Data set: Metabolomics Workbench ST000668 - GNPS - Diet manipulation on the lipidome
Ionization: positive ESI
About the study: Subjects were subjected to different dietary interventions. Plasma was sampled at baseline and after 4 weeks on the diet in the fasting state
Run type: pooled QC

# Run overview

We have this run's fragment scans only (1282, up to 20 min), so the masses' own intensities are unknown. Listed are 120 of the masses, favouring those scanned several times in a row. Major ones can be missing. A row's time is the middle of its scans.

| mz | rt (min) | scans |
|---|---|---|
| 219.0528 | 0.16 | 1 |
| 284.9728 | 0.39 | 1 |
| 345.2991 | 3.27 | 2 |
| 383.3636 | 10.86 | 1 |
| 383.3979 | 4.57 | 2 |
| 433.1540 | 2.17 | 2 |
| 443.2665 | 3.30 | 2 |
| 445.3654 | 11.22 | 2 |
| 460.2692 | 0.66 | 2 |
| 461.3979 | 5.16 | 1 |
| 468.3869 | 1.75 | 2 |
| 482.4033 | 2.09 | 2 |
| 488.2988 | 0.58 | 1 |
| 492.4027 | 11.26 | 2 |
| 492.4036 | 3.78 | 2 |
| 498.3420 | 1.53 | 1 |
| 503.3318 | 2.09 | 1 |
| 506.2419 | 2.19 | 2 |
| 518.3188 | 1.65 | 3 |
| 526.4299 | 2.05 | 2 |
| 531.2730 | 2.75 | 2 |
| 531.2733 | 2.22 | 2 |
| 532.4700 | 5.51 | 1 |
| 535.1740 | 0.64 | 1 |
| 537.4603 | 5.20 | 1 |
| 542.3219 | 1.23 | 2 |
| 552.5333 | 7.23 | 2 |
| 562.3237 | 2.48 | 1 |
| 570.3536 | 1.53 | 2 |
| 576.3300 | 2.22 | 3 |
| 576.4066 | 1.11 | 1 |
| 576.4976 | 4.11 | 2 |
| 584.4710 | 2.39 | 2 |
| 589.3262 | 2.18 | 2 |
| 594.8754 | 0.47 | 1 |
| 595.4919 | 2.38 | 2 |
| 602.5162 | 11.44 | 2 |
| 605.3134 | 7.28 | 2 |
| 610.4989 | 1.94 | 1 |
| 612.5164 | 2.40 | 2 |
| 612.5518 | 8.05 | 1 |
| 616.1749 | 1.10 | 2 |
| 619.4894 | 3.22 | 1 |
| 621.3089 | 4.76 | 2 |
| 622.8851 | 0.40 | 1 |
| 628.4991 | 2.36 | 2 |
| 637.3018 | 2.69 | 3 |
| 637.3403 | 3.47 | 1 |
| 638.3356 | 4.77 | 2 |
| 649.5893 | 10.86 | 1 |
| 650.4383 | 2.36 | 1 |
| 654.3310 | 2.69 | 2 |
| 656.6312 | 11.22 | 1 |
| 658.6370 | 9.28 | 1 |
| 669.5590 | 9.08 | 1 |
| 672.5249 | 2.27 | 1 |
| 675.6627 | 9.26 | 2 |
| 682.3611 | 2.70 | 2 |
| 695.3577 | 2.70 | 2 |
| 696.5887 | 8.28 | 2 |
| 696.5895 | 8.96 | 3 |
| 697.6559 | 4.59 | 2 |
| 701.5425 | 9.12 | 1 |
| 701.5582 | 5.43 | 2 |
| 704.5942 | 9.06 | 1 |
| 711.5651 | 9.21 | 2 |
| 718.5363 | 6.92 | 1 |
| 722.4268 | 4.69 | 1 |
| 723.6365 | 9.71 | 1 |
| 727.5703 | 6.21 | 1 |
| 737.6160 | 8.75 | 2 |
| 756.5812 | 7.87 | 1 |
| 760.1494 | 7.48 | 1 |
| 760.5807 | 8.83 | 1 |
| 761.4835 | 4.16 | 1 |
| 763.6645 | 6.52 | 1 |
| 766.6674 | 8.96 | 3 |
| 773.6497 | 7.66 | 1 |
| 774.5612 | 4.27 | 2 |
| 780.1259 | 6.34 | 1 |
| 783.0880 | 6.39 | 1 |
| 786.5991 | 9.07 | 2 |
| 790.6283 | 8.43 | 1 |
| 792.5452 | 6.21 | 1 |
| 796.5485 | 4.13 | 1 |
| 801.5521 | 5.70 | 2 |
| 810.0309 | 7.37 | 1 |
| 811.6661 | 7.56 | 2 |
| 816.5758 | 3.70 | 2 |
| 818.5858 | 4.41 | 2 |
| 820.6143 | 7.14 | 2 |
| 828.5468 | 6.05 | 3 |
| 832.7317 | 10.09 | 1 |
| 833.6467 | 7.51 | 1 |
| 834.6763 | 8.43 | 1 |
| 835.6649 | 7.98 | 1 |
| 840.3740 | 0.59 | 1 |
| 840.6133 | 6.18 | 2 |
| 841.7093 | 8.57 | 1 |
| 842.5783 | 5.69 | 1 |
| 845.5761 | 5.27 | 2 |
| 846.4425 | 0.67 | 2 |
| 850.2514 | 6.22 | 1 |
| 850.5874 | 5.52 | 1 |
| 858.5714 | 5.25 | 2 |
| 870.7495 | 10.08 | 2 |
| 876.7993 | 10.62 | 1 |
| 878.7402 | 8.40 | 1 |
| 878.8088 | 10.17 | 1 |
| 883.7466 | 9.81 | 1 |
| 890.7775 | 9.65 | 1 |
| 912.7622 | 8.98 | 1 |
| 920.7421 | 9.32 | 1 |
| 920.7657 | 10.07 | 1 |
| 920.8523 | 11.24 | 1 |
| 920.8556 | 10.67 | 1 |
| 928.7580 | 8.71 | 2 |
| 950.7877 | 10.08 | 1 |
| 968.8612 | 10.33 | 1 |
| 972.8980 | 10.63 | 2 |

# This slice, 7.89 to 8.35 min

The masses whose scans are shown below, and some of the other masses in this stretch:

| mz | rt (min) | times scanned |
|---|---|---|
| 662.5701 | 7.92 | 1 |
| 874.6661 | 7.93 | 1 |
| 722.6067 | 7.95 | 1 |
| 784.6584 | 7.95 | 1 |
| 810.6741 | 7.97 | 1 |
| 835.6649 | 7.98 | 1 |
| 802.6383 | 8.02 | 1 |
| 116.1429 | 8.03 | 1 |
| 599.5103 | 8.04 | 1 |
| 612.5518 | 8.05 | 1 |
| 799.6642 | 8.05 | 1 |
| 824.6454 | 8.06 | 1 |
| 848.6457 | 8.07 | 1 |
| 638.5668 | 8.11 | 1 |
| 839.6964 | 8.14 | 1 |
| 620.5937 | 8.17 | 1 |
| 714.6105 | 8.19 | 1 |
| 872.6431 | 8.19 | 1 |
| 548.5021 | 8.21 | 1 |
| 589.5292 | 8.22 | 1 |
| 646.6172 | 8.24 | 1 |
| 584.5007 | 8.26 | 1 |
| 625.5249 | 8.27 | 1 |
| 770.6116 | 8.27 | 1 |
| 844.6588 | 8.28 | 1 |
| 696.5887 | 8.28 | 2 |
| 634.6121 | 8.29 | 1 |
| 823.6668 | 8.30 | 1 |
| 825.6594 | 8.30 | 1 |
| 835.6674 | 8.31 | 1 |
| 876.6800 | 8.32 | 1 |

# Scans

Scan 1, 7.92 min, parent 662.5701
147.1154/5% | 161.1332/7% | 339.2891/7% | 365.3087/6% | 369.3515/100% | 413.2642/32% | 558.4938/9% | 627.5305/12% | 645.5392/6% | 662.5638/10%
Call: Best ion formula, uncertain: C41H76NO5+.
Peaks: 662.5638 C41H76NO5+ precursor; 645.5392 C41H73O5+ (NH3 lost); 627.5305 C41H71O4+ (H2O + NH3 lost); 369.3515 C27H45+; 339.2891 C21H39O3+; 161.1332 C12H17+; 147.1154 C11H15+

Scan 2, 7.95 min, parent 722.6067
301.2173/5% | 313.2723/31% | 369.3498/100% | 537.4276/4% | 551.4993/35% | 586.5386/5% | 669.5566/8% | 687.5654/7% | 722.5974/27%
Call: Best ion formula, uncertain: C47H80NO4+.
Peaks: 687.5654 C47H75O3+ (H2O + NH3 lost); 669.5566 C47H73O2+ (2 H2O + NH3 lost); 586.5386 C42H68N+ (C5H12O4 lost); 551.4993 C35H67O4+ (C12H13N lost); 537.4276 C36H57O3+ (C11H23NO lost); 369.3498 C27H45+; 313.2723 C19H37O3+; 301.2173 C20H29O2+

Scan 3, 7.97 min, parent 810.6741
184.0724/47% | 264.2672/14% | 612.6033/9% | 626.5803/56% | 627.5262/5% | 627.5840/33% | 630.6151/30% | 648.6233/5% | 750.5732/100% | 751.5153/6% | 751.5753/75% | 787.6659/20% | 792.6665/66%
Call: Precursor loses H2O to 792.6665, C6H12O6 to 630.6151.

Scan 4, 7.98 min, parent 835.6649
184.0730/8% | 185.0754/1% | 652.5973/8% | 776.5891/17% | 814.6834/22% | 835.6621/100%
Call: Ion formula C47H93N2NaO6P+; adduct and structure open. Class: Sphingolipids.
Peaks: 835.6621 C47H93N2NaO6P+ precursor; 776.5891 C44H84NNaO6P+ (C3H9N lost)

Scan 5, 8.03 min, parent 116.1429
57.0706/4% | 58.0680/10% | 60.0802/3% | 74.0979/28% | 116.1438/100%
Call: Likely formula C7H17N ([M+H]+, ion C7H18N+).

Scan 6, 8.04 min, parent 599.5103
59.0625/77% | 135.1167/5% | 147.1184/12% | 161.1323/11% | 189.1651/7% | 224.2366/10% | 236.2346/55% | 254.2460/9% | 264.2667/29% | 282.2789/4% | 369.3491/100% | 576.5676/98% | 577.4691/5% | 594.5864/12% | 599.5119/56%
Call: Small ions: 161.1323 C12H17+, 135.1167 C10H15+.

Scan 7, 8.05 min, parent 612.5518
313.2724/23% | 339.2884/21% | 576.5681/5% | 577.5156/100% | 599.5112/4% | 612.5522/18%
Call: diacylglycerol; DG 16:0_18:1; C37H70O5; [M+NH4]+.
Peaks: 612.5522 C37H74NO5+ precursor; 577.5156 C37H69O4+ (H2O + NH3 lost); 339.2884 C21H39O3+; 313.2724 C19H37O3+

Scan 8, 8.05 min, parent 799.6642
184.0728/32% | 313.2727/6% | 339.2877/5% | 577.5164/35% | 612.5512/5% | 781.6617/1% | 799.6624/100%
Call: Lipid: SM 41:2;O2 (C46H91N2O6P, [M+H]+). Only the total of carbons and double bonds is known.
Peaks: 799.6624 C46H92N2O6P+ precursor; 781.6617 C46H90N2O5P+ (H2O lost); 339.2877 C21H39O3+; 313.2727 C19H37O3+; 184.0728 C5H15NO4P+

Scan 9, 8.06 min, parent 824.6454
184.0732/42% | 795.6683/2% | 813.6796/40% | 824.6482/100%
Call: Lipid: PC O-40:4 (C48H90NO7P, [M+H]+).
Peaks: 824.6482 C48H91NO7P+ precursor; 184.0732 C5H15NO4P+

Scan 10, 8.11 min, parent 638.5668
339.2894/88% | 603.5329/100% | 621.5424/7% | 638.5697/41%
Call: diacylglycerol; DG 18:1_18:1; C39H72O5; [M+NH4]+.
Peaks: 638.5697 C39H76NO5+ precursor; 621.5424 C39H73O5+ (NH3 lost); 603.5329 C39H71O4+ (H2O + NH3 lost); 339.2894 C21H39O3+

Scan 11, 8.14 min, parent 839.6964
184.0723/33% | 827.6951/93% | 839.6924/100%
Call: Tentatively the lipid SM 44:3;O2 (C49H95N2O6P, [M+H]+).
Peaks: 839.6924 C49H96N2O6P+ precursor; 184.0723 C5H15NO4P+

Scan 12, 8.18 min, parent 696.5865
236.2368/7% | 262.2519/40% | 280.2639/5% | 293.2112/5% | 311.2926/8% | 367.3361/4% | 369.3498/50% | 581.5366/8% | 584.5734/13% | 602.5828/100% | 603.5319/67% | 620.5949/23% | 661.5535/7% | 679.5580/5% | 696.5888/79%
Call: Best ion formula, uncertain: C45H78NO4+. Class: Steroids and steroid derivatives. A better scan would help confirm this.
Peaks: 696.5888 C45H78NO4+ precursor; 661.5535 C45H73O3+ (H2O + NH3 lost); 603.5319 C39H71O4+ (C6H7N lost); 584.5734 C40H74NO+ (C5H4O3 lost); 369.3498 C27H45+; 367.3361 C27H43+; 311.2926 C20H39O2+; 293.2112 C18H29O3+; 280.2639 C18H34NO+; 262.2519 C18H32N+; 236.2368 C16H30N+

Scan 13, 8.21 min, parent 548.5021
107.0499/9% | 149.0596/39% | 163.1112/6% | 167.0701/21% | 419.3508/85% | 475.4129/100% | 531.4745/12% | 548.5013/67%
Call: Ion formula C35H66NO3+; adduct and structure open. Class: Fatty Acyls.
Peaks: 548.5013 C35H66NO3+ precursor; 531.4745 C35H63O3+ (NH3 lost); 475.4129 C31H55O3+ (C4H11N lost); 419.3508 C27H47O3+ (C8H19N lost); 167.0701 C9H11O3+; 163.1112 C11H15O+; 149.0596 C9H9O2+; 107.0499 C7H7O+

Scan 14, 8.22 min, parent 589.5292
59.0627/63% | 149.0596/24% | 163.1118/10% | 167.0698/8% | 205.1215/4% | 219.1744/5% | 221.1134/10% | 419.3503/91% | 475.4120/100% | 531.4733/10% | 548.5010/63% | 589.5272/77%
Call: Ion formula C37H69N2O3+; adduct and structure open. This ion alone may not settle the call.
Peaks: 589.5272 C37H69N2O3+ precursor; 548.5010 C35H66NO3+ (C2H3N lost); 531.4733 C35H63O3+ (C2H6N2 lost); 475.4120 C31H55O3+ (C6H14N2 lost); 419.3503 C27H47O3+ (C10H22N2 lost); 219.1744 C15H23O+; 205.1215 C13H17O2+; 167.0698 C9H11O3+; 163.1118 C11H15O+; 149.0596 C9H9O2+

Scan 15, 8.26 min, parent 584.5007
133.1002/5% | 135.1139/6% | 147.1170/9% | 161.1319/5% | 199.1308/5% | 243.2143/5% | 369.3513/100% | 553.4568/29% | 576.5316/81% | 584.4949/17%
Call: Tentatively the lipid CE 11:2;O (C38H62O3, [M+NH4]+).
Peaks: 553.4568 C37H61O3+ (CH5N lost); 369.3513 C27H45+; 161.1319 C12H17+; 147.1170 C11H15+; 133.1002 C10H13+

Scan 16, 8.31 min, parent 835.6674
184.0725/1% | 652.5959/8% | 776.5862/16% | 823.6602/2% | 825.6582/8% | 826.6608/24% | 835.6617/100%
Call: Best ion formula, uncertain: C47H93N2NaO6P+. A better scan would help confirm this.

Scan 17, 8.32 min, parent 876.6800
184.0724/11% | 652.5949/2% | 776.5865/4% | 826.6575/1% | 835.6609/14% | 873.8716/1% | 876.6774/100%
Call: Level 3: PC O-44:6 | C52H94NO7P | [M+H]+.
Peaks: 876.6774 C52H95NO7P+ precursor; 835.6609 C50H92O7P+ (C2H3N lost); 184.0724 C5H15NO4P+

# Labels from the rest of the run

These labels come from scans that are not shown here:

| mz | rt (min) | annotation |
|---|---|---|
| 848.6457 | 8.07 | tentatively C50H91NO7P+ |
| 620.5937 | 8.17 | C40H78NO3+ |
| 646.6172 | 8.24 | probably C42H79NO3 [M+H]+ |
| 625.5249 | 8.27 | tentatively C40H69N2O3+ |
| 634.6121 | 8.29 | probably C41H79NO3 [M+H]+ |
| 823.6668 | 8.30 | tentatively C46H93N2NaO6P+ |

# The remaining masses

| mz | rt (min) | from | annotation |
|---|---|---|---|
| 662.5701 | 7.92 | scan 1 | tentatively C41H76NO5+ |
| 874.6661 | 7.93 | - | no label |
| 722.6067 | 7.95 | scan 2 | tentatively C47H80NO4+ |
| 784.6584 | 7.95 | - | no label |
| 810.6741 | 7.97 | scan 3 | no label |
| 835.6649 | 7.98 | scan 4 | C47H93N2NaO6P+ |
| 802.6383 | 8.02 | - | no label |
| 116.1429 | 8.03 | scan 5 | probably C7H17N [M+H]+ |
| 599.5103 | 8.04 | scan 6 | no label |
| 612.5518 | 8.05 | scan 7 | DG 16:0_18:1, C37H70O5 [M+NH4]+ |
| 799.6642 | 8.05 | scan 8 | SM 41:2;O2, C46H91N2O6P [M+H]+ |
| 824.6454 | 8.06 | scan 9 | PC O-40:4, C48H90NO7P [M+H]+ |
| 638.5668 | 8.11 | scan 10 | DG 18:1_18:1, C39H72O5 [M+NH4]+ |
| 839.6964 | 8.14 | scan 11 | tentatively SM 44:3;O2, C49H95N2O6P [M+H]+ |
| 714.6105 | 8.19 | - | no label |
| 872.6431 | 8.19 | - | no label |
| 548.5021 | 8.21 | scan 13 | C35H66NO3+ |
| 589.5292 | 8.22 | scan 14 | probably C37H69N2O3+ |
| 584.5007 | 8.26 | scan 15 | tentatively CE 11:2;O, C38H62O3 [M+NH4]+ |
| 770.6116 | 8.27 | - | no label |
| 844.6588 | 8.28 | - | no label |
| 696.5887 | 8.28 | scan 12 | tentatively C45H78NO4+ |
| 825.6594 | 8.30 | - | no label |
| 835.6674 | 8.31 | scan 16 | tentatively C47H93N2NaO6P+ |
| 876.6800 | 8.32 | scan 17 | PC O-44:6, C52H94NO7P [M+H]+ |